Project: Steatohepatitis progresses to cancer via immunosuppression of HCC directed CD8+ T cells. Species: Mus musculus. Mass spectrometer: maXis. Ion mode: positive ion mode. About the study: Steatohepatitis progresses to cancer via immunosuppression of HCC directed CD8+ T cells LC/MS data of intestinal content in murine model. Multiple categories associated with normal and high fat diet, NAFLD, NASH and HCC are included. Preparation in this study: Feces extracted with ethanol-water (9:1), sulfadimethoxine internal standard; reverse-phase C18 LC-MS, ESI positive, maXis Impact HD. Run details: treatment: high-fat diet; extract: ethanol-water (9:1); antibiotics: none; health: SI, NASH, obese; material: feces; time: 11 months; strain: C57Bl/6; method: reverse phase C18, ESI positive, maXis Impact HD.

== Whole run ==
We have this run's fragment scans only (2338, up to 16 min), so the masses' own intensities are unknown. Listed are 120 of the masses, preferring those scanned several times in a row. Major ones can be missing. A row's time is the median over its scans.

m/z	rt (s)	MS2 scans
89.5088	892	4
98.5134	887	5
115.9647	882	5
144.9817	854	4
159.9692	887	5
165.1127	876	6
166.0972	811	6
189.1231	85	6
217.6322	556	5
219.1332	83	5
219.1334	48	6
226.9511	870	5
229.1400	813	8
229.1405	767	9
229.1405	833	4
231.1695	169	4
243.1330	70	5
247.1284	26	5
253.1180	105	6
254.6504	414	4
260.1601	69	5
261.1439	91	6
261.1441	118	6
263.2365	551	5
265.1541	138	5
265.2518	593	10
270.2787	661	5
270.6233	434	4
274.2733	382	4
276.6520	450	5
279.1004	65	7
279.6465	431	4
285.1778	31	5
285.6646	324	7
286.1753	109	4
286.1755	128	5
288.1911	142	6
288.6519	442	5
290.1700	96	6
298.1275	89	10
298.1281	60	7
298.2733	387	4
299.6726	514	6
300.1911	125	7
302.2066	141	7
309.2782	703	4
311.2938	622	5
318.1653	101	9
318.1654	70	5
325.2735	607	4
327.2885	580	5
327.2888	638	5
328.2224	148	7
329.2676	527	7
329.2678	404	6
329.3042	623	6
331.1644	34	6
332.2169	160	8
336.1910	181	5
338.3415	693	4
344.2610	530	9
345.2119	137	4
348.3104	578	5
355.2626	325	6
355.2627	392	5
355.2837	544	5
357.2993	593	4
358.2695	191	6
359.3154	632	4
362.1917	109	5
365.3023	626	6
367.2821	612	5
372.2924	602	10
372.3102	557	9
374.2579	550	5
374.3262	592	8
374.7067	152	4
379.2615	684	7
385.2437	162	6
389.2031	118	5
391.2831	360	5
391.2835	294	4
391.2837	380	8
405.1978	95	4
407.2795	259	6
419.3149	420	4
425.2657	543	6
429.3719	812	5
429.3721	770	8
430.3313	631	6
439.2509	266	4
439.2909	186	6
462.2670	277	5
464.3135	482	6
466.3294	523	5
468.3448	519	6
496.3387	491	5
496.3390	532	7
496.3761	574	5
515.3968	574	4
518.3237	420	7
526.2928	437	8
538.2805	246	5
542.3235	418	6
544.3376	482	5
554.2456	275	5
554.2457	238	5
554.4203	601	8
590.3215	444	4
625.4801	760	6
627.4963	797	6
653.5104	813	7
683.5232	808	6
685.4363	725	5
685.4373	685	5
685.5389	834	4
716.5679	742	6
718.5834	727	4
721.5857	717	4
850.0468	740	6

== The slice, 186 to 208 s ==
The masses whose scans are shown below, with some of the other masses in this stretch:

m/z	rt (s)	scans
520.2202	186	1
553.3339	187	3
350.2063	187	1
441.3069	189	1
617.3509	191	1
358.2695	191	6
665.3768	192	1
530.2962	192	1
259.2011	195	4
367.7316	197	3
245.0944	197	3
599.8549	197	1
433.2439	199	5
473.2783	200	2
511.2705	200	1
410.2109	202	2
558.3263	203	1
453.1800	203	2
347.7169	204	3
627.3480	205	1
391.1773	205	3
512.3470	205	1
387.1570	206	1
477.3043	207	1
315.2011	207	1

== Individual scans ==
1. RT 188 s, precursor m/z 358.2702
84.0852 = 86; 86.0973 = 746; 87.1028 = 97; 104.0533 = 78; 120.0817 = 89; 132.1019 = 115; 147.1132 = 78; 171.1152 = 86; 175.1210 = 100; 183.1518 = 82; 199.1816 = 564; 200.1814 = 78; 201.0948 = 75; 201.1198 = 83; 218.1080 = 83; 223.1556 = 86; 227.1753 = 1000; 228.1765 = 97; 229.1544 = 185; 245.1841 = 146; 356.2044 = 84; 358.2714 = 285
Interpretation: Likely formula C18H35N3O4 ([M+H]+, ion C18H36N3O4+). This scan alone may not settle the call.
Chance of each structure for C18H35N3O4 [M+H]+: Leu-leu-leu, CC(C)CC(N)C(=O)NC(CC(C)C)C(=O)NC(CC(C)C)C(=O)O (0.06); Ile-Ile-Ile, CCC(C)C(N)C(=O)NC(C(=O)NC(C(=O)O)C(C)CC)C(C)CC (0.04); not listed (0.90)
Fragment ions: 86.0973 C5H12N+; 120.0817 C8H10N+; 132.1019 C6H14NO2+; 147.1132 C6H15N2O2+; 199.1816 C11H23N2O+; 227.1753 C12H23N2O2+; 229.1544 C11H21N2O3+; 358.2714 precursor

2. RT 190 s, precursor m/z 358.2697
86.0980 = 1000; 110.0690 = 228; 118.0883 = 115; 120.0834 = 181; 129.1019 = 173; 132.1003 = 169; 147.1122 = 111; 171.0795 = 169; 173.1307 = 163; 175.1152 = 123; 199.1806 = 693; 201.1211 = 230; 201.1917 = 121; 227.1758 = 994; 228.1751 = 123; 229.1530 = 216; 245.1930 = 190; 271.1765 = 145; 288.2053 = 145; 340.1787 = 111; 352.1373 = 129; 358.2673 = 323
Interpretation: Ion formula C18H36N3O4+; adduct and structure open. This scan alone may not settle the call.

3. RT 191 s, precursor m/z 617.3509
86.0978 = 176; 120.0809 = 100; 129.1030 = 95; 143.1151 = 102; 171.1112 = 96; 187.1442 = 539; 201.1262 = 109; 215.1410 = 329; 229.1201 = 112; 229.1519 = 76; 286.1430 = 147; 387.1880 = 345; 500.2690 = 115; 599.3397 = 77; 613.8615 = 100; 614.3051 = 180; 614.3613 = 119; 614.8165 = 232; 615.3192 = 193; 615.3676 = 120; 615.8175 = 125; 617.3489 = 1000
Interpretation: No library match. Formula: undetermined. By mass alone: 129.1030 C6H13N2O+, 120.0809 C8H10N+. Commonly read as 120.0809 (phenylalanine immonium), though other structures fit.

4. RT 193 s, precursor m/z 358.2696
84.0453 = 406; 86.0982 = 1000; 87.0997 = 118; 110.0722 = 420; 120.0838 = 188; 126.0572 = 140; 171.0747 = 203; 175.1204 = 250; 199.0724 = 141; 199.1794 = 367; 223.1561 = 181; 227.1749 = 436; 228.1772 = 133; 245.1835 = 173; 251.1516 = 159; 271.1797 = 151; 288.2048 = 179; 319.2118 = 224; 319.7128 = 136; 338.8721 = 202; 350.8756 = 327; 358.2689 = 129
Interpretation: Ion formula C18H36N3O4+; adduct and structure open. This scan alone may not settle the call. Much of the strong signal is not assigned to this ion.

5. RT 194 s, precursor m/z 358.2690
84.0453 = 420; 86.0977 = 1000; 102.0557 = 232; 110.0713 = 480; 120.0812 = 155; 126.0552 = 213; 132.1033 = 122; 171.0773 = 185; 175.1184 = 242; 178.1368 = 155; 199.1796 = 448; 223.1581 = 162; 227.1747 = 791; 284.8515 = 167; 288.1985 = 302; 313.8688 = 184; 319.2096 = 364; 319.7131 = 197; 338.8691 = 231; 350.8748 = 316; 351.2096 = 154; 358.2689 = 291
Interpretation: Ion formula C18H36N3O4+; adduct and structure open. This scan alone may not settle the call.

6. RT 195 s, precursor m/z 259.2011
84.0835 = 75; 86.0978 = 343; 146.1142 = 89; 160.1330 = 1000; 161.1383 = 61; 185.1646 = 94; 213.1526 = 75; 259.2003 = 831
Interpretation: Likely formula C13H26N2O3 ([M+H]+, ion C13H27N2O3+). Class: Carboxylic acids and derivatives. This scan alone may not settle the call.
Chance of each structure for C13H26N2O3 [M+H]+: Leu-leu-ome, COC(=O)C(CC(C)C)NC(=O)C(N)CC(C)C (0.14); CCC(C)C(NC(=O)C(N)CC(C)C)C(=O)OC (in silico) (0.04); methyl 2-(3-isopentylureido)-3-methylpentanoate, CCC(C)C(NC(=O)NCCC(C)C)C(=O)OC (0.03); not listed (0.79)
Fragment ions: 160.1330 C8H18NO2+ (C5H9NO lost); 185.1646 C10H21N2O+ (C3H6O2 lost); 259.2003 precursor

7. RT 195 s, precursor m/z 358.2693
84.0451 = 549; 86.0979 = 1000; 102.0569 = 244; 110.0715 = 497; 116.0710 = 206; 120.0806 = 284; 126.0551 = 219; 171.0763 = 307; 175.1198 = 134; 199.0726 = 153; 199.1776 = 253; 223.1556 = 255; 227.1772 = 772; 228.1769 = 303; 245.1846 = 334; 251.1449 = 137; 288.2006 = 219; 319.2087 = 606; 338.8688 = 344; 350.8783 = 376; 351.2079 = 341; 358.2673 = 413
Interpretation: Ion formula C18H36N3O4+; adduct and structure open. This scan alone may not settle the call.

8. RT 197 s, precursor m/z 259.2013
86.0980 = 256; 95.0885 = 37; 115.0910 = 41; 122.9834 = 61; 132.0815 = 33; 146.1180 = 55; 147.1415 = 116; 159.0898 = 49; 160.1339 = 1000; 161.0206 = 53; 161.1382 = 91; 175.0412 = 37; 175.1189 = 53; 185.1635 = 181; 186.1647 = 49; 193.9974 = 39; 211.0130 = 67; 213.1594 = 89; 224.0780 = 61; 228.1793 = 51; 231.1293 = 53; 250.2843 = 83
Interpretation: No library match. Formula candidates: C13H27N2O3+, score 0.11. By mass alone: 160.1339 C8H18NO2+, 146.1180 C7H16NO2+.

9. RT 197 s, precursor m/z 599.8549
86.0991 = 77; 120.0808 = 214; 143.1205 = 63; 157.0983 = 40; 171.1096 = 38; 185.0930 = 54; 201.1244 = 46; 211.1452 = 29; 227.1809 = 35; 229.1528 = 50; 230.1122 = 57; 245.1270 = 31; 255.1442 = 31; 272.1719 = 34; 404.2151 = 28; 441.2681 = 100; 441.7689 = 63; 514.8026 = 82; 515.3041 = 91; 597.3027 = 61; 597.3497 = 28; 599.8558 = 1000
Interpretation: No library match. Formula: undetermined. By mass alone: 120.0808 C8H10N+. Commonly read as 120.0808 (phenylalanine immonium), though other structures fit.

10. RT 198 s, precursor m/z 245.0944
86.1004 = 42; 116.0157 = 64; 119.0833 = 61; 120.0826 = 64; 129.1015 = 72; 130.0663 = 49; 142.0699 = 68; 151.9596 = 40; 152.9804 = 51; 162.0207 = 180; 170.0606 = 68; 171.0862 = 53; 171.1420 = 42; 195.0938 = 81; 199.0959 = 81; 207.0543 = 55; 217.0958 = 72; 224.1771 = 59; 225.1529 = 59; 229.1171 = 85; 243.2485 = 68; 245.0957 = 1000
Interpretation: Ion formula probably C10H17N2O3S+. This scan alone may not settle the call.

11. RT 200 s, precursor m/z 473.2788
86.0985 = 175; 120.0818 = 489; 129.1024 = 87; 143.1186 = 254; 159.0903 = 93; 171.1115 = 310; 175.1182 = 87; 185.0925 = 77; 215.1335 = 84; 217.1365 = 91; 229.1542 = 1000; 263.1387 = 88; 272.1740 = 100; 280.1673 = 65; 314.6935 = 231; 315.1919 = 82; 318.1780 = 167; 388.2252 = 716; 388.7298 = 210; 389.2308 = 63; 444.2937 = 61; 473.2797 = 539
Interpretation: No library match. Formula: undetermined. By mass alone: 143.1186 C7H15N2O+, 129.1024 C6H13N2O+.

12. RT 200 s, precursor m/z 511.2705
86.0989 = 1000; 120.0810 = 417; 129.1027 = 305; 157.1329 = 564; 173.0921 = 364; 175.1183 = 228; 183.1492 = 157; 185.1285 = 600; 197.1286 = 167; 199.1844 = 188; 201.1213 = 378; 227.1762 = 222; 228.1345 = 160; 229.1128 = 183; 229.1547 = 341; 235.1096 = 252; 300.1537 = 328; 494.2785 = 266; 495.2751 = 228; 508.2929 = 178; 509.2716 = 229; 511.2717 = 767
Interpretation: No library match. Formula: undetermined. By mass alone: 173.0921 C7H13N2O3+, 129.1027 C6H13N2O+, 120.0810 C8H10N+. Commonly read as 120.0810 (phenylalanine immonium), though other structures fit.

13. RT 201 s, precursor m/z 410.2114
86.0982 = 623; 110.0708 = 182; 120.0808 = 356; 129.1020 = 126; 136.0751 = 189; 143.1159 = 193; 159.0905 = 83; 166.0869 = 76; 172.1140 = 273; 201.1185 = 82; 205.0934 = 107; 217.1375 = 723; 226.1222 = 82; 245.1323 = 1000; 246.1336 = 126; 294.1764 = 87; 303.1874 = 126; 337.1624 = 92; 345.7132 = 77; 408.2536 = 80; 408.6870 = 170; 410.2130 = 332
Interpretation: Ion formula probably C20H32N3O4S+. This scan alone may not settle the call.
Chance of each structure for C20H31N3O4S [M+H]+: Met-Leu-Phe acetate salt, CSCCC(N)C(=O)NC(CC(C)C)C(=O)NC(Cc1ccccc1)C(=O)O (0.14); Leu-Met-Phe, CSCCC(NC(=O)C(N)CC(C)C)C(=O)NC(Cc1ccccc1)C(=O)O (0.10); Met-Ile-Phe, CCC(C)C(NC(=O)C(N)CCSC)C(=O)NC(Cc1ccccc1)C(=O)O (0.06); Ile-Met-Phe, CCC(C)C(N)C(=O)NC(CCSC)C(=O)NC(Cc1ccccc1)C(=O)O (0.05); not listed (0.65)
Fragment ions: 110.0708 C5H8N3+; 120.0808 C8H10N+; 129.1020 C6H13N2O+; 136.0751 C8H10NO+; 166.0869 C9H12NO2+; 217.1375 C10H21N2OS+; 410.2130 precursor

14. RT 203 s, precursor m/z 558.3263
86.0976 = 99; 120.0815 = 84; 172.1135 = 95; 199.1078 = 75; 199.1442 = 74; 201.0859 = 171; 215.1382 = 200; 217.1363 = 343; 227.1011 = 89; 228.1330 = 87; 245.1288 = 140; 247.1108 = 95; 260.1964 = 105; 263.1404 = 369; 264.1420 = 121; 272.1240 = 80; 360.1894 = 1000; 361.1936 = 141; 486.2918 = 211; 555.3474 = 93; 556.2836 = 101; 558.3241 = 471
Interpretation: [M+H]+ of C29H43N5O6; probably CC(C)C(N)C(=O)NC(C(=O)N1CCCC1C(=O)N1CCCC1C(=O)NC(Cc1ccccc1)C(=O)O)C(C)C or a near isomer. Class: Polypeptides. This scan alone may not settle the call.
Fragment ions: 120.0815 C8H10N+; 199.1078 C9H15N2O3+; 199.1442 C10H19N2O2+; 201.0859 C6H11N5O3+•; 245.1288 C14H17N2O2+; 260.1964 C12H26N3O3+; 263.1404 C14H19N2O3+; 272.1240 C11H18N3O5+; 360.1894 C14H26N5O6+; 558.3241 precursor

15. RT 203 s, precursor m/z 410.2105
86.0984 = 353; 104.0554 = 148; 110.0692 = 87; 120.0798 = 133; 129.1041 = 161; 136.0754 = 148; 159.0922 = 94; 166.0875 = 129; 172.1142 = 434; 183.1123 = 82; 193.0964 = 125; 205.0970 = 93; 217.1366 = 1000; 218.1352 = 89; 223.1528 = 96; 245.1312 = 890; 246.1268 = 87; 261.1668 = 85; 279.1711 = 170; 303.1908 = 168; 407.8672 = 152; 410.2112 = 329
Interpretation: Likely formula C20H31N3O4S ([M+H]+, ion C20H32N3O4S+).
Chance of each structure for C20H31N3O4S [M+H]+: Met-Leu-Phe acetate salt, CSCCC(N)C(=O)NC(CC(C)C)C(=O)NC(Cc1ccccc1)C(=O)O (0.21); Leu-Met-Phe, CSCCC(NC(=O)C(N)CC(C)C)C(=O)NC(Cc1ccccc1)C(=O)O (0.18); Met-Ile-Phe, CCC(C)C(NC(=O)C(N)CCSC)C(=O)NC(Cc1ccccc1)C(=O)O (0.11); Ile-Met-Phe, CCC(C)C(N)C(=O)NC(CCSC)C(=O)NC(Cc1ccccc1)C(=O)O (0.10); not listed (0.40)
Fragment ions: 136.0754 C8H10NO+; 159.0922 C10H11N2+; 183.1123 C9H15N2O2+; 193.0964 C10H13N2O2+; 205.0970 C11H13N2O2+; 217.1366 C10H21N2OS+; 245.1312 C11H21N2O2S+; 246.1268 C10H20N3O2S+; 261.1668 C17H25S+; 279.1711 C15H23N2O3+; 410.2112 precursor

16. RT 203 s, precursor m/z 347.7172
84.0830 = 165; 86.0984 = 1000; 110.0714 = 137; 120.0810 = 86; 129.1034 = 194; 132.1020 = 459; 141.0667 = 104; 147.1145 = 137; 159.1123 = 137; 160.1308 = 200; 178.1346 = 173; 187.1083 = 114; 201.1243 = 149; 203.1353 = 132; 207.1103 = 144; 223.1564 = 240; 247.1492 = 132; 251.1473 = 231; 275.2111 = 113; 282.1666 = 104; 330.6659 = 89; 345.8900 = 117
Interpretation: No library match. Formula: undetermined. By mass alone: 132.1020 C6H14NO2+, 120.0810 C8H10N+, 110.0714 C5H8N3+.

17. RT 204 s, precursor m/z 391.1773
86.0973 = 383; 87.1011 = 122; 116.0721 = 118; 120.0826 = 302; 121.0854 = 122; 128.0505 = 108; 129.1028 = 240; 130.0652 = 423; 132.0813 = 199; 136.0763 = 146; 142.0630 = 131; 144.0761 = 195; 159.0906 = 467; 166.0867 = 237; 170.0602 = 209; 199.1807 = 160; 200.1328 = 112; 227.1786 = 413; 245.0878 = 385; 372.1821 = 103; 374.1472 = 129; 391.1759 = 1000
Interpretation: Ion formula probably C22H23N4O3+.

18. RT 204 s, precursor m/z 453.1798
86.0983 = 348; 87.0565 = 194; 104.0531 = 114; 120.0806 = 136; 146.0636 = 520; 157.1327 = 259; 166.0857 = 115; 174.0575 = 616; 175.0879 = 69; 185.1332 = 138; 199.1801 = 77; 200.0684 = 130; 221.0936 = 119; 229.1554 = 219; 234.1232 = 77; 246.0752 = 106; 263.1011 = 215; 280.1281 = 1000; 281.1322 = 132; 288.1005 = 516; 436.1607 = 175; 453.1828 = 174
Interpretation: Likely formula C20H28N4O6S ([M+H]+, ion C20H29N4O6S+). Class: Polypeptides.
Chance of each structure for C20H28N4O6S [M+H]+: CSCCC(NC(C)=O)C(=O)NC(CC(N)=O)C(=O)NC(Cc1ccccc1)C(=O)O (in silico) (0.22); not listed (0.78)
Fragment ions: 104.0531 C4H10NS+; 120.0806 C8H10N+; 146.0636 C6H12NOS+; 157.1327 C8H17N2O+; 166.0857 C9H12NO2+; 185.1332 C14H17+; 199.1801 C11H23N2O+; 200.0684 C9H12O5+•; 229.1554 C11H21N2O3+; 234.1232 C12H16N3O2+; 453.1828 precursor

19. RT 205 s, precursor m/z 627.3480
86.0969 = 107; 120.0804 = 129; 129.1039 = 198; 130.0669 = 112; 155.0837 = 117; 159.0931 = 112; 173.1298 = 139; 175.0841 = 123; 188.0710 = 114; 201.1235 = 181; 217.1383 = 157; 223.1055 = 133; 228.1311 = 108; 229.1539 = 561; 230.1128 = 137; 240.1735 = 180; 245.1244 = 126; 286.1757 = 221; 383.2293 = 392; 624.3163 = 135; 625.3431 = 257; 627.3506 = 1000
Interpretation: Ion formula probably C32H47N6O7+.
Chance of each structure for C32H46N6O7 [M+H]+: Isoleucine, L-prolyl-phenylalanyl-prolylglycyl-prolyl-, CCC(C)C(NC(=O)C1CCCN1C(=O)CNC(=O)C1CCCN1C(=O)C(Cc1ccccc1)NC(=O)C1CCCN1)C(=O)O (0.39); not listed (0.61)
Fragment ions: 86.0969 C5H12N+; 120.0804 C8H10N+; 188.0710 C11H10NO2+; 201.1235 C9H17N2O3+; 228.1311 C5H18N5O5+; 245.1244 C9H17N4O4+; 286.1757 C13H24N3O4+; 383.2293 C18H31N4O5+; 627.3506 precursor

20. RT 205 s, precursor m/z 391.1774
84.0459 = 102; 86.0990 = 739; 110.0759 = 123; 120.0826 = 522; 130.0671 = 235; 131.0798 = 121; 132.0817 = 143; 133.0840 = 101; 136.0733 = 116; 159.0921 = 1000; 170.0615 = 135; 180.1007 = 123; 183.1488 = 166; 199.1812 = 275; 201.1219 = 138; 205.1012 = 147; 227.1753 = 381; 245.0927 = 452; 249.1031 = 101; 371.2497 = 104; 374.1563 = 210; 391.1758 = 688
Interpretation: [M+H]+ of C22H22N4O3; a weak lead is H-trp-trp-oh, NC(Cc1c[nH]c2ccccc12)C(=O)NC(Cc1c[nH]c2ccccc12)C(=O)O or something close to it.

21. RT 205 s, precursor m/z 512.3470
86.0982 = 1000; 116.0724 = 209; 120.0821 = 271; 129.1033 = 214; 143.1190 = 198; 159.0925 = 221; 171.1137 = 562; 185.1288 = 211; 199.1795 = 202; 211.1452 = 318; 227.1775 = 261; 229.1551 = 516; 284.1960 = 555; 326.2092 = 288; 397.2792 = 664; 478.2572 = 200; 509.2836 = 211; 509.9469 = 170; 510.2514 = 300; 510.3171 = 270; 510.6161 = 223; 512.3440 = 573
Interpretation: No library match. Formula: undetermined. By mass alone: 159.0925 C10H11N2+. Commonly read as 159.0925 (tryptophan immonium), though other structures fit.

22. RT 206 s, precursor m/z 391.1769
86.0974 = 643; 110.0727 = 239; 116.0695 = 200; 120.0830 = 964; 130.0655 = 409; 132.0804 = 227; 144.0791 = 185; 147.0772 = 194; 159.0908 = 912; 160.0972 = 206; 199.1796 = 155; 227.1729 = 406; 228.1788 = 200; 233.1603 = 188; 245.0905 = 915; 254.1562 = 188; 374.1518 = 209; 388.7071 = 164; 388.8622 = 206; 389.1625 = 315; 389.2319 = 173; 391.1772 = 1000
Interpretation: Ion formula probably C22H23N4O3+.

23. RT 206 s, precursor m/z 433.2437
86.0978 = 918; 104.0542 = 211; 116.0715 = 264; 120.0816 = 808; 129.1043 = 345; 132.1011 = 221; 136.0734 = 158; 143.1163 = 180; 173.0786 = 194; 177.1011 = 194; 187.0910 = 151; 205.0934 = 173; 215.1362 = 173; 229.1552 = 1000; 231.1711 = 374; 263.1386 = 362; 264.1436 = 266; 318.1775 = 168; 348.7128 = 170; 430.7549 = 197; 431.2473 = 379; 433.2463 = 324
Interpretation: Ion formula probably C22H33N4O5+.

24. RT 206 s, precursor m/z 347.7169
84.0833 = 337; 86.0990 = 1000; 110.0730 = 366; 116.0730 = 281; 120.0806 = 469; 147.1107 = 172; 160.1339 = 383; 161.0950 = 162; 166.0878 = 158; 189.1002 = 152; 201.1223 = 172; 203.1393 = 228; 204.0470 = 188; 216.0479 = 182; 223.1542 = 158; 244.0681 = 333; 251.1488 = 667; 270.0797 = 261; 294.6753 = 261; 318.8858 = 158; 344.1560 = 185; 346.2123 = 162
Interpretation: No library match. Formula: undetermined. By mass alone: 120.0806 C8H10N+. Commonly read as 120.0806 (phenylalanine immonium), though other structures fit.

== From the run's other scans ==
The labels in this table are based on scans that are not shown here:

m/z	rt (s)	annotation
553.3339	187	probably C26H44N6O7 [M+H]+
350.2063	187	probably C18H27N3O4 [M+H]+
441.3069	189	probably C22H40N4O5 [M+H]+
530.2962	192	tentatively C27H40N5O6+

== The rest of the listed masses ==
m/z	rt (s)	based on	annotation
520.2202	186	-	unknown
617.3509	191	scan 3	unknown
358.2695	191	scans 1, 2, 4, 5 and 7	probably C18H35N3O4 [M+H]+
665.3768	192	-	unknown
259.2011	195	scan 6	probably C13H26N2O3 [M+H]+
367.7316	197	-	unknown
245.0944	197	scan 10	tentatively C10H17N2O3S+
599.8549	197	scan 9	unknown
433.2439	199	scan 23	tentatively C22H33N4O5+
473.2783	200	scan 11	unknown
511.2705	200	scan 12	unknown
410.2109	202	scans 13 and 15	probably C20H31N3O4S [M+H]+
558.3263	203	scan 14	likely CC(C)C(N)C(=O)NC(C(=O)N1CCCC1C(=O)N1CCCC1C(=O)NC(Cc1ccccc1)C(=O)O)C(C)C or an isomer, C29H43N5O6 [M+H]+
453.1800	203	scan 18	probably C20H28N4O6S [M+H]+
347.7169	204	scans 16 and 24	unknown
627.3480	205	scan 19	tentatively C32H47N6O7+
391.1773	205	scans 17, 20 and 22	tentatively H-trp-trp-oh or an isomer, C22H22N4O3 [M+H]+
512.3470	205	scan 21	unknown
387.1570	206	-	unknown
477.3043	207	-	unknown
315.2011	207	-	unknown